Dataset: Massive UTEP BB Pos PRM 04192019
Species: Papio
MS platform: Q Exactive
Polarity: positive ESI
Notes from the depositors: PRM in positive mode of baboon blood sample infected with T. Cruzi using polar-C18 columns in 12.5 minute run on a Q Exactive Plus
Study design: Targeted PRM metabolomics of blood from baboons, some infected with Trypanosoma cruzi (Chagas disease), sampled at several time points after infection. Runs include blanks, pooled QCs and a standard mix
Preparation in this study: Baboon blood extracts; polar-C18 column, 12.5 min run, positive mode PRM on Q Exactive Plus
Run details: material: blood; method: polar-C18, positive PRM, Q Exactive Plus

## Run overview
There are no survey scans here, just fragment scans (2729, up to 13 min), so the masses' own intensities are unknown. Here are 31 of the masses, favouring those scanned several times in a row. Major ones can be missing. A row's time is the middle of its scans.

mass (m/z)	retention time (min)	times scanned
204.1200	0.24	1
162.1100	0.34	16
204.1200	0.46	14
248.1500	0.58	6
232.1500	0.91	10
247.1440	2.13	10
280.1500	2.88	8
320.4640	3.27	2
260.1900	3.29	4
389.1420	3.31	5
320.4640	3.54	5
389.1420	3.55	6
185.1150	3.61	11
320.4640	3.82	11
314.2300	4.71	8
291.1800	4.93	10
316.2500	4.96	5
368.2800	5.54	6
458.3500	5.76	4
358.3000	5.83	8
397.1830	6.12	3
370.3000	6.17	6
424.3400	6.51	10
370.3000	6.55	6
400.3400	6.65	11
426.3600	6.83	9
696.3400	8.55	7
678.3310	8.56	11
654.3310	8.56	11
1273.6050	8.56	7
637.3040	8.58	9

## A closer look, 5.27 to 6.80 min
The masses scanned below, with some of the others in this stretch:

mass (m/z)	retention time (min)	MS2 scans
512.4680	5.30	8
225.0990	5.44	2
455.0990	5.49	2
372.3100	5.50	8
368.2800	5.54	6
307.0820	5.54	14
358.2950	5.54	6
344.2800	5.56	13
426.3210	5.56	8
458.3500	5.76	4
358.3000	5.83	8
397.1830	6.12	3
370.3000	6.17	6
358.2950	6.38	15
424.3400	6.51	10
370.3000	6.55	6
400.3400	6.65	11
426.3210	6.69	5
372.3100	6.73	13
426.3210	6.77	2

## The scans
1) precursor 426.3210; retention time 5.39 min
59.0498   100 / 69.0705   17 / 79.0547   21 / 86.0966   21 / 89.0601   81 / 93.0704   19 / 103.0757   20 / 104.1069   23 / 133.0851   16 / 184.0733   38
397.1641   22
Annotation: Fragments with one fitting formula: 104.1069 C5H14NO+, 93.0704 C7H9+, 89.0601 C4H9O2+, 86.0966 C5H12N+, 79.0547 C6H7+, 69.0705 C5H9+, 59.0498 C3H7O+. Commonly read as 104.1069 (choline), 89.0601 (polyethylene glycol unit), though other structures fit. No confident formula. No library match.

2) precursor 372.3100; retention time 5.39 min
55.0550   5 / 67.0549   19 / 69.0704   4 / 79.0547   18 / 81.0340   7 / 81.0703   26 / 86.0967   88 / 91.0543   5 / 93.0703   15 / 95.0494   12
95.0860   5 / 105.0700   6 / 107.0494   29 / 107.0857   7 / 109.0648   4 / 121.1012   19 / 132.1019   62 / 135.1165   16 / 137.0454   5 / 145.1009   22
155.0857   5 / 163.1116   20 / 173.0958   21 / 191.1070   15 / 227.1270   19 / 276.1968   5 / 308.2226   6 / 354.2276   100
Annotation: Tentative composition C21H42NO4+. This scan alone may not settle the call.
Peak assignments:
  55.0550 C4H7+
  67.0549 C5H7+
  69.0704 C5H9+
  79.0547 C6H7+
  81.0340 C5H5O+
  81.0703 C6H9+
  86.0967 C5H12N+
  91.0543 C7H7+
  93.0703 C7H9+
  95.0494 C6H7O+
  95.0860 C7H11+
  105.0700 C8H9+
  107.0494 C7H7O+
  107.0857 C8H11+
  109.0648 C7H9O+
  121.1012 C9H13+
  132.1019 C6H14NO2+
  135.1165 C10H15+
  145.1009 C11H13+
  155.0857 C12H11+
  163.1116 C11H15O+
  173.0958 C12H13O+
  191.1070 C12H15O2+

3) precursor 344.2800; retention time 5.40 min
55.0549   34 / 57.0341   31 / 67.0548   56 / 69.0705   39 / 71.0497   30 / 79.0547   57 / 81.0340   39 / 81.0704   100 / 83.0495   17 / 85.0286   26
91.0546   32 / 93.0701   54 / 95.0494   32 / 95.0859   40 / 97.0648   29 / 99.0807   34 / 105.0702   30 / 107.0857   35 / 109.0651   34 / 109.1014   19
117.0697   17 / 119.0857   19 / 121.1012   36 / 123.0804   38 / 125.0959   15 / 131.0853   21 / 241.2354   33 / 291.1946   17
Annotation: Tentative composition C19H38NO4+.
Peak assignments:
  55.0549 C4H7+
  57.0341 C3H5O+
  67.0548 C5H7+
  69.0705 C5H9+
  71.0497 C4H7O+
  79.0547 C6H7+
  81.0340 C5H5O+
  81.0704 C6H9+
  83.0495 C5H7O+
  85.0286 C4H5O2+
  91.0546 C7H7+
  93.0701 C7H9+
  95.0494 C6H7O+
  95.0859 C7H11+
  97.0648 C6H9O+
  99.0807 C6H11O+
  105.0702 C8H9+
  107.0857 C8H11+
  109.0651 C7H9O+
  109.1014 C8H13+
  117.0697 C9H9+
  119.0857 C9H11+
  121.1012 C9H13+
  123.0804 C8H11O+
  125.0959 C8H13O+
  131.0853 C10H11+

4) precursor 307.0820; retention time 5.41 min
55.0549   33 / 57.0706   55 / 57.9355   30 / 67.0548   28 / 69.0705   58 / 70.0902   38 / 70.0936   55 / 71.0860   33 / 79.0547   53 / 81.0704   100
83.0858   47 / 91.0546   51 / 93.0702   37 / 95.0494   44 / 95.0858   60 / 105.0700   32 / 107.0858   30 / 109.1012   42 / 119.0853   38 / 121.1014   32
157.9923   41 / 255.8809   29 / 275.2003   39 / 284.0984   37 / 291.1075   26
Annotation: Tentative composition C16H11N4O3+. This spectrum alone may not be enough to confirm it.

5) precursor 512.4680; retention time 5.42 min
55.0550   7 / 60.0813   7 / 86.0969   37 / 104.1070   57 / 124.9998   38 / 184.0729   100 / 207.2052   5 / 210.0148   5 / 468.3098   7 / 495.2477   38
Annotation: Fragments with one fitting formula: 104.1070 C5H14NO+, 86.0969 C5H12N+, 60.0813 C3H10N+, 55.0550 C4H7+. Commonly read as 104.1070 (choline), though other structures fit. No confident formula. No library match.

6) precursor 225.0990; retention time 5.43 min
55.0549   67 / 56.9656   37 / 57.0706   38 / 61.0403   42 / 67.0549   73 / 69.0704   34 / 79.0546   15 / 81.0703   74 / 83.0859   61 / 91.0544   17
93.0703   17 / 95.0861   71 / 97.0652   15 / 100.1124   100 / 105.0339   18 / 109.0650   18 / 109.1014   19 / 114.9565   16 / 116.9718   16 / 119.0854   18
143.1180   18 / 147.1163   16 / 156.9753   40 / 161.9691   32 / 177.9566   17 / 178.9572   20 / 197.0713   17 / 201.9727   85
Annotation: Fragments with one fitting formula: 109.1014 C8H13+, 100.1124 C6H14N+, 95.0861 C7H11+, 93.0703 C7H9+, 91.0544 C7H7+, 83.0859 C6H11+, 81.0703 C6H9+, 79.0546 C6H7+, 69.0704 C5H9+, 67.0549 C5H7+, 57.0706 C4H9+, 55.0549 C4H7+. Commonly read as 91.0544 (benzyl or tropylium), though other structures fit. No confident formula. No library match.

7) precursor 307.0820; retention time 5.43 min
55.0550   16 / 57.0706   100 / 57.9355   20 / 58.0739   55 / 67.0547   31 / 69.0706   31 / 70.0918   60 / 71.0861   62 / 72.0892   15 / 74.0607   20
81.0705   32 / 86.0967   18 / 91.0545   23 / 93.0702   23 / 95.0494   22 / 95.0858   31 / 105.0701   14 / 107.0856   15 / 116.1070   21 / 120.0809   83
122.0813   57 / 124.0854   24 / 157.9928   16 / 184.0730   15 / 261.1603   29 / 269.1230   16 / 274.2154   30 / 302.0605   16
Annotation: Fragments with one fitting formula: 122.0813 C4H12NO3+, 120.0809 C8H10N+, 107.0856 C8H11+, 105.0701 C8H9+, 95.0858 C7H11+, 93.0702 C7H9+, 91.0545 C7H7+, 86.0967 C5H12N+, 81.0705 C6H9+, 74.0607 C3H8NO+, 71.0861 C5H11+, 69.0706 C5H9+, 67.0547 C5H7+, 57.0706 C4H9+, 55.0550 C4H7+. Commonly read as 120.0809 (phenylalanine immonium), 91.0545 (benzyl or tropylium), though other structures fit. No confident formula. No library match.

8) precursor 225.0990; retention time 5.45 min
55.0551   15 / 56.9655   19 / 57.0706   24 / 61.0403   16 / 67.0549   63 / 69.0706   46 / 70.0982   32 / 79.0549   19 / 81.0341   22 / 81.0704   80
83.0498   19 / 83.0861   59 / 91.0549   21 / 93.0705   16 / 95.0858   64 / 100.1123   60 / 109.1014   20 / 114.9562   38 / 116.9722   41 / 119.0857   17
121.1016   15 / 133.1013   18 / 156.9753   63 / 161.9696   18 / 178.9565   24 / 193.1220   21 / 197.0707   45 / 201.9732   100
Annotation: Fragments with one fitting formula: 133.1013 C10H13+, 121.1016 C9H13+, 119.0857 C9H11+, 109.1014 C8H13+, 100.1123 C6H14N+, 95.0858 C7H11+, 93.0705 C7H9+, 91.0549 C7H7+, 83.0861 C6H11+, 81.0704 C6H9+, 79.0549 C6H7+, 69.0706 C5H9+, 67.0549 C5H7+, 57.0706 C4H9+, 55.0551 C4H7+. Commonly read as 91.0549 (benzyl or tropylium), though other structures fit. No confident formula. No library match.

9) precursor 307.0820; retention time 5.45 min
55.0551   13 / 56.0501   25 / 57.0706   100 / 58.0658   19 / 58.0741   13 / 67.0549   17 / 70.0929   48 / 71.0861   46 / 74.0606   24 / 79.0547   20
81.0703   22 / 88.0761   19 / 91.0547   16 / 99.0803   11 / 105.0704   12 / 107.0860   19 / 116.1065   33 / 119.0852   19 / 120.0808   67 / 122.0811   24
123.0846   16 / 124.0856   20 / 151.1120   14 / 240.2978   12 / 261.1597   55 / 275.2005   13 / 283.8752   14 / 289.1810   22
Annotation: Tentative composition C16H11N4O3+. This spectrum alone may not be enough to confirm it.

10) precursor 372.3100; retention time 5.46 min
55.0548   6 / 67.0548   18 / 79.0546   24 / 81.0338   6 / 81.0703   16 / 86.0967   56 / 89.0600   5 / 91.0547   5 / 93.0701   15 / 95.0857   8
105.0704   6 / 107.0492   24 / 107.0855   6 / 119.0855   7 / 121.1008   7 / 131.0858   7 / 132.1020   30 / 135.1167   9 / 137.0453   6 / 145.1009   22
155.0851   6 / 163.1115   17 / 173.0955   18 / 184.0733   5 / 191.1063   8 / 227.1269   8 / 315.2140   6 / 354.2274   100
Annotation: Tentative composition C21H42NO4+. This scan alone may not settle the call.
Peak assignments:
  55.0548 C4H7+
  67.0548 C5H7+
  79.0546 C6H7+
  81.0338 C5H5O+
  81.0703 C6H9+
  86.0967 C5H12N+
  91.0547 C7H7+
  93.0701 C7H9+
  95.0857 C7H11+
  105.0704 C8H9+
  107.0492 C7H7O+
  107.0855 C8H11+
  119.0855 C9H11+
  121.1008 C9H13+
  131.0858 C10H11+
  132.1020 C6H14NO2+
  135.1167 C10H15+
  145.1009 C11H13+
  155.0851 C12H11+
  163.1115 C11H15O+
  173.0955 C12H13O+
  191.1063 C12H15O2+

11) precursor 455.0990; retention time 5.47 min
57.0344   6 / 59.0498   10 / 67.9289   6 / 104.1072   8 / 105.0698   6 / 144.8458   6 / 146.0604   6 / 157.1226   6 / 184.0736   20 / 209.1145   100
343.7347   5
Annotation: Fragments with one fitting formula: 104.1072 C5H14NO+, 59.0498 C3H7O+, 57.0344 C3H5O+. No confident formula. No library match.

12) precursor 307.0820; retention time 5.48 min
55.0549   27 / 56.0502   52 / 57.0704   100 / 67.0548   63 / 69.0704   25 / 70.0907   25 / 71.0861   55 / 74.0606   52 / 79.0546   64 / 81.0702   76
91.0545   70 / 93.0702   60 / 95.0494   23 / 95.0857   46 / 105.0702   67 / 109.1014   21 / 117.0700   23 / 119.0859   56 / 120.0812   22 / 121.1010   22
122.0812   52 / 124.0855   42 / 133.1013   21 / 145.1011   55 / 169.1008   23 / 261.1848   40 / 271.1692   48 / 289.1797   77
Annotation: Fragments with one fitting formula: 122.0812 C4H12NO3+, 120.0812 C8H10N+, 119.0859 C9H11+, 117.0700 C9H9+, 109.1014 C8H13+, 105.0702 C8H9+, 95.0857 C7H11+, 93.0702 C7H9+, 91.0545 C7H7+, 81.0702 C6H9+, 79.0546 C6H7+, 74.0606 C3H8NO+, 71.0861 C5H11+, 69.0704 C5H9+, 67.0548 C5H7+, 57.0704 C4H9+, 56.0502 C3H6N+, 55.0549 C4H7+. Commonly read as 120.0812 (phenylalanine immonium), 91.0545 (benzyl or tropylium), though other structures fit. No confident formula. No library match.

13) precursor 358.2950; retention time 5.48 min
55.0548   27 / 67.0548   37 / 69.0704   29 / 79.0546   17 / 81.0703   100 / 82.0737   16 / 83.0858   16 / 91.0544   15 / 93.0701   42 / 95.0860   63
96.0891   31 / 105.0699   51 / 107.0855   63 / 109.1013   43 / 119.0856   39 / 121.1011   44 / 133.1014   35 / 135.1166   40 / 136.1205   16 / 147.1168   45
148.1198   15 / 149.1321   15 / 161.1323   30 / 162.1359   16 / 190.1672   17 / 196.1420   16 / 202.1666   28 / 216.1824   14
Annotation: Tentative composition C20H40NO4+. This scan alone may not settle the call.
Peak assignments:
  55.0548 C4H7+
  67.0548 C5H7+
  69.0704 C5H9+
  79.0546 C6H7+
  81.0703 C6H9+
  83.0858 C6H11+
  91.0544 C7H7+
  93.0701 C7H9+
  95.0860 C7H11+
  105.0699 C8H9+
  107.0855 C8H11+
  109.1013 C8H13+
  119.0856 C9H11+
  121.1011 C9H13+
  133.1014 C10H13+
  135.1166 C10H15+
  147.1168 C11H15+
  149.1321 C11H17+
  161.1323 C12H17+

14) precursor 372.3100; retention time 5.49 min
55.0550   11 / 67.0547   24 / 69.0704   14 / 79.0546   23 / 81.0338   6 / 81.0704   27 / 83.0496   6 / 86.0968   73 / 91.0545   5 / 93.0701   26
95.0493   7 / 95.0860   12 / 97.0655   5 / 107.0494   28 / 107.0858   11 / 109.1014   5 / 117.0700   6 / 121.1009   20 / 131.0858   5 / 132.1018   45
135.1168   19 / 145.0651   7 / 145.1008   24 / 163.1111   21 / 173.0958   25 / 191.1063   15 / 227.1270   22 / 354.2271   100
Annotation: The ion is C21H42NO4+. This scan alone may not settle the call.
Peak assignments:
  55.0550 C4H7+
  67.0547 C5H7+
  69.0704 C5H9+
  79.0546 C6H7+
  81.0338 C5H5O+
  81.0704 C6H9+
  83.0496 C5H7O+
  91.0545 C7H7+
  93.0701 C7H9+
  95.0493 C6H7O+
  95.0860 C7H11+
  97.0655 C6H9O+
  107.0494 C7H7O+
  107.0858 C8H11+
  109.1014 C8H13+
  117.0700 C9H9+
  121.1009 C9H13+
  131.0858 C10H11+
  135.1168 C10H15+
  145.0651 C10H9O+
  145.1008 C11H13+
  163.1111 C11H15O+
  173.0958 C12H13O+
  191.1063 C12H15O2+

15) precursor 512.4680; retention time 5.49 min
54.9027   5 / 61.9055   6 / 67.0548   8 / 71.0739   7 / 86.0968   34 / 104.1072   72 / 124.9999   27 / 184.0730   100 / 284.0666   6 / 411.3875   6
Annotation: Fragments with one fitting formula: 104.1072 C5H14NO+, 86.0968 C5H12N+, 67.0548 C5H7+. Commonly read as 104.1072 (choline), though other structures fit. No confident formula. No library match.

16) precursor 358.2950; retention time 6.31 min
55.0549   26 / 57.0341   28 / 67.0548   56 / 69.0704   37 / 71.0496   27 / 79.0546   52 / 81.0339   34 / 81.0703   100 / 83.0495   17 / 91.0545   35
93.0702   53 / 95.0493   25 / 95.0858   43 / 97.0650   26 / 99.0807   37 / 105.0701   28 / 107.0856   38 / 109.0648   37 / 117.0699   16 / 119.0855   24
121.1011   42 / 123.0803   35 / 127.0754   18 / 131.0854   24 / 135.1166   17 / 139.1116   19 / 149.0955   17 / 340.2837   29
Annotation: The ion is C20H40NO4+.
Peak assignments:
  55.0549 C4H7+
  57.0341 C3H5O+
  67.0548 C5H7+
  69.0704 C5H9+
  71.0496 C4H7O+
  79.0546 C6H7+
  81.0339 C5H5O+
  81.0703 C6H9+
  83.0495 C5H7O+
  91.0545 C7H7+
  93.0702 C7H9+
  95.0493 C6H7O+
  95.0858 C7H11+
  97.0650 C6H9O+
  99.0807 C6H11O+
  105.0701 C8H9+
  107.0856 C8H11+
  109.0648 C7H9O+
  117.0699 C9H9+
  119.0855 C9H11+
  121.1011 C9H13+
  123.0803 C8H11O+
  127.0754 C7H11O2+
  131.0854 C10H11+
  135.1166 C10H15+
  139.1116 C9H15O+
  149.0955 C10H13O+
  340.2837 C20H38NO3+ loss of H2O

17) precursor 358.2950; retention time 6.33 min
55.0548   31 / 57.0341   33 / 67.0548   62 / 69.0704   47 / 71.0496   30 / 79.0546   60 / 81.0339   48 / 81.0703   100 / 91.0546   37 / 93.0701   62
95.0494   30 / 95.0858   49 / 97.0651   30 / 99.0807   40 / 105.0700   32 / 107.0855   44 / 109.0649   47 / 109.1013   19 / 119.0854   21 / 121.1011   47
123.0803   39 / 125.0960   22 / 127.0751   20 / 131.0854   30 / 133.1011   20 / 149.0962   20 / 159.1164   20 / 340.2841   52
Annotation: The ion is C20H40NO4+.
Peak assignments:
  55.0548 C4H7+
  57.0341 C3H5O+
  67.0548 C5H7+
  69.0704 C5H9+
  71.0496 C4H7O+
  79.0546 C6H7+
  81.0339 C5H5O+
  81.0703 C6H9+
  91.0546 C7H7+
  93.0701 C7H9+
  95.0494 C6H7O+
  95.0858 C7H11+
  97.0651 C6H9O+
  99.0807 C6H11O+
  105.0700 C8H9+
  107.0855 C8H11+
  109.0649 C7H9O+
  109.1013 C8H13+
  119.0854 C9H11+
  121.1011 C9H13+
  123.0803 C8H11O+
  125.0960 C8H13O+
  127.0751 C7H11O2+
  131.0854 C10H11+
  133.1011 C10H13+
  149.0962 C10H13O+
  159.1164 C12H15+
  340.2841 C20H38NO3+ loss of H2O

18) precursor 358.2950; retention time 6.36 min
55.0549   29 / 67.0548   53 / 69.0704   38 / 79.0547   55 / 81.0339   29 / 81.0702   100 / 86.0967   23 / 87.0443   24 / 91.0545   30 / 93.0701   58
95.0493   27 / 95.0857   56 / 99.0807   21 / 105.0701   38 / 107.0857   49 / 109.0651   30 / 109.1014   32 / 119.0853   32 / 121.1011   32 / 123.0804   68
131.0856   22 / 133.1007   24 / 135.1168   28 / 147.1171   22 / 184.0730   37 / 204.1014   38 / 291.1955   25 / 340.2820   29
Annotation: Formula only (level 4): ion C20H40NO4+; adduct uncertain.
Peak assignments:
  55.0549 C4H7+
  67.0548 C5H7+
  69.0704 C5H9+
  79.0547 C6H7+
  81.0339 C5H5O+
  81.0702 C6H9+
  86.0967 C5H12N+
  87.0443 C4H7O2+
  91.0545 C7H7+
  93.0701 C7H9+
  95.0493 C6H7O+
  95.0857 C7H11+
  99.0807 C6H11O+
  105.0701 C8H9+
  107.0857 C8H11+
  109.0651 C7H9O+
  109.1014 C8H13+
  119.0853 C9H11+
  121.1011 C9H13+
  123.0804 C8H11O+
  131.0856 C10H11+
  133.1007 C10H13+
  135.1168 C10H15+
  147.1171 C11H15+

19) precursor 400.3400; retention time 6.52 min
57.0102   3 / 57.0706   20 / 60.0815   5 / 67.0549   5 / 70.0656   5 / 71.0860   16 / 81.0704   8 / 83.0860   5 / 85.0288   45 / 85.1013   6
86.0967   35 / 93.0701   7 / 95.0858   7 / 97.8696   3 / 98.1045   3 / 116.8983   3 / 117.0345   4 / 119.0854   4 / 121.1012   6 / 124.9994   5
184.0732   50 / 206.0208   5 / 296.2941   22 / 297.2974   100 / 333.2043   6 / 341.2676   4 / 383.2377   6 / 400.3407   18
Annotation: Lipid: CAR 16:0 (C23H45NO4, [M+H]+).
Peak assignments:
  57.0706 C4H9+
  60.0815 C3H10N+
  67.0549 C5H7+
  70.0656 C4H8N+
  71.0860 C5H11+
  81.0704 C6H9+
  83.0860 C6H11+
  85.0288 C4H5O2+
  85.1013 C6H13+
  86.0967 C5H12N+
  93.0701 C7H9+
  95.0858 C7H11+
  119.0854 C9H11+
  121.1012 C9H13+
  296.2941 C19H38NO+
  400.3407 precursor

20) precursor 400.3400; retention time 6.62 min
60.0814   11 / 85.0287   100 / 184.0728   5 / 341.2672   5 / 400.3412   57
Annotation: The ion is C23H46NO4+. Class: Fatty Acyls.
Peak assignments:
  60.0814 C3H10N+
  85.0287 C4H5O2+
  341.2672 C20H37O4+ loss of C3H9N
  400.3412 precursor

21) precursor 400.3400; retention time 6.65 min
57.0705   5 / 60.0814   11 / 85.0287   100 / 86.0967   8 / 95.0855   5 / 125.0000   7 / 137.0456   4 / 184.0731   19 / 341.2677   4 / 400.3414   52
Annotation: CAR 16:0, C23H45NO4, [M+H]+; acylcarnitine by its class-specific fragments.
Peak assignments:
  57.0705 C4H9+
  60.0814 C3H10N+
  85.0287 C4H5O2+
  86.0967 C5H12N+
  95.0855 C7H11+
  341.2677 C20H37O4+ loss of C3H9N
  400.3414 precursor

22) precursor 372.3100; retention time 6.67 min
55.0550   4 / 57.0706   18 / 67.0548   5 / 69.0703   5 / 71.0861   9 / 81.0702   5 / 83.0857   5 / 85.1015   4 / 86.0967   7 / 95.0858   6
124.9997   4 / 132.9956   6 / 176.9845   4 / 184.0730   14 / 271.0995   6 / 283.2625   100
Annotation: The ion is C21H42NO4+.
Peak assignments:
  57.0706 C4H9+
  67.0548 C5H7+
  69.0703 C5H9+
  71.0861 C5H11+
  81.0702 C6H9+
  83.0857 C6H11+
  86.0967 C5H12N+
  95.0858 C7H11+
  283.2625 C18H35O2+ loss of C3H7NO2

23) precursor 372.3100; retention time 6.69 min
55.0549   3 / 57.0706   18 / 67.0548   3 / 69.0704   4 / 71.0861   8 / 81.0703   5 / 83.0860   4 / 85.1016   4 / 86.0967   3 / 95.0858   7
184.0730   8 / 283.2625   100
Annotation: The ion is C21H42NO4+.
Peak assignments:
  57.0706 C4H9+
  71.0861 C5H11+
  81.0703 C6H9+
  83.0860 C6H11+
  85.1016 C6H13+
  95.0858 C7H11+
  283.2625 C18H35O2+ loss of C3H7NO2

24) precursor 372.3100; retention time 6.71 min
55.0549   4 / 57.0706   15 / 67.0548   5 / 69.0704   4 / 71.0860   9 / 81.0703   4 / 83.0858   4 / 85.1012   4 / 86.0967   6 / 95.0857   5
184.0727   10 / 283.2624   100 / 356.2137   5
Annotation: The ion is C21H42NO4+.
Peak assignments:
  57.0706 C4H9+
  67.0548 C5H7+
  69.0704 C5H9+
  71.0860 C5H11+
  81.0703 C6H9+
  83.0858 C6H11+
  85.1012 C6H13+
  86.0967 C5H12N+
  95.0857 C7H11+
  283.2624 C18H35O2+ loss of C3H7NO2

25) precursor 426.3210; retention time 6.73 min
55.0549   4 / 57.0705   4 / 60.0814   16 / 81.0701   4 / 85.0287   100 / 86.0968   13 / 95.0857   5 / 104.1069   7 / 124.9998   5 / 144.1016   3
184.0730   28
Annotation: Level 3: CAR 17:2;O | C24H43NO5 | [M+H]+.
Peak assignments:
  60.0814 C3H10N+
  85.0287 C4H5O2+
  86.0968 C5H12N+
  95.0857 C7H11+
  104.1069 C5H14NO+

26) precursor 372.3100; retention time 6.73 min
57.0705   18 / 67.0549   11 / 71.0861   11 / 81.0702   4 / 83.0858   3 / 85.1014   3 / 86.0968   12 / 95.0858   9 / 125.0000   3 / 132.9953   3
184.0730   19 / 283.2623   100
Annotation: The ion is C21H42NO4+.
Peak assignments:
  57.0705 C4H9+
  67.0549 C5H7+
  71.0861 C5H11+
  81.0702 C6H9+
  86.0968 C5H12N+
  95.0858 C7H11+
  283.2623 C18H35O2+ loss of C3H7NO2

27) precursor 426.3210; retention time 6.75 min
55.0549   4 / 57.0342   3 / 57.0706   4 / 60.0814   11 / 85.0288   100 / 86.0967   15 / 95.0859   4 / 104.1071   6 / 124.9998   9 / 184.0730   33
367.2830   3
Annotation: Level 3: CAR 17:2;O | C24H43NO5 | [M+H]+.
Peak assignments:
  57.0706 C4H9+
  60.0814 C3H10N+
  85.0288 C4H5O2+
  86.0967 C5H12N+
  104.1071 C5H14NO+

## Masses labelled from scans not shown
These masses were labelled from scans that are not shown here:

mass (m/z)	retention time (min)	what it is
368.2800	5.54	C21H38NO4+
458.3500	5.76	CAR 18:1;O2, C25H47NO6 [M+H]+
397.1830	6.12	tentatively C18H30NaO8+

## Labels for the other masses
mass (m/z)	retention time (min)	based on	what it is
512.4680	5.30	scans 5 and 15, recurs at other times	unknown (perhaps background, or a peak's tail)
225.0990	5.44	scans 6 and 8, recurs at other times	unknown (perhaps background, or a peak's tail)
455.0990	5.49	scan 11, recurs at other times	unknown (perhaps background, or a peak's tail)
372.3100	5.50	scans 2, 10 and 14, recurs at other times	tentatively C21H42NO4+ (perhaps background, or a peak's tail)
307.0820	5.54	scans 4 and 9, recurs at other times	tentatively C16H11N4O3+ (perhaps background, or a peak's tail)
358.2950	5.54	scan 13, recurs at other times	tentatively C20H40NO4+ (perhaps background, or a peak's tail)
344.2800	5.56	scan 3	tentatively C19H38NO4+
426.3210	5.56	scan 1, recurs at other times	unknown (perhaps background, or a peak's tail)
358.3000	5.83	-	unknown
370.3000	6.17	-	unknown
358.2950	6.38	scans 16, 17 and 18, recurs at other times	C20H40NO4+ (perhaps background, or a peak's tail)
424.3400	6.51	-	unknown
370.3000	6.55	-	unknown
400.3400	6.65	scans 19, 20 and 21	CAR 16:0, C23H45NO4 [M+H]+
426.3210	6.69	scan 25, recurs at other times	CAR 17:2;O, C24H43NO5 [M+H]+ (perhaps background, or a peak's tail)
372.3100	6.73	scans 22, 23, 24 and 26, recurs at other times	C21H42NO4+ (perhaps background, or a peak's tail)
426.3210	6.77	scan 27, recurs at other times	CAR 17:2;O, C24H43NO5 [M+H]+ (perhaps background, or a peak's tail)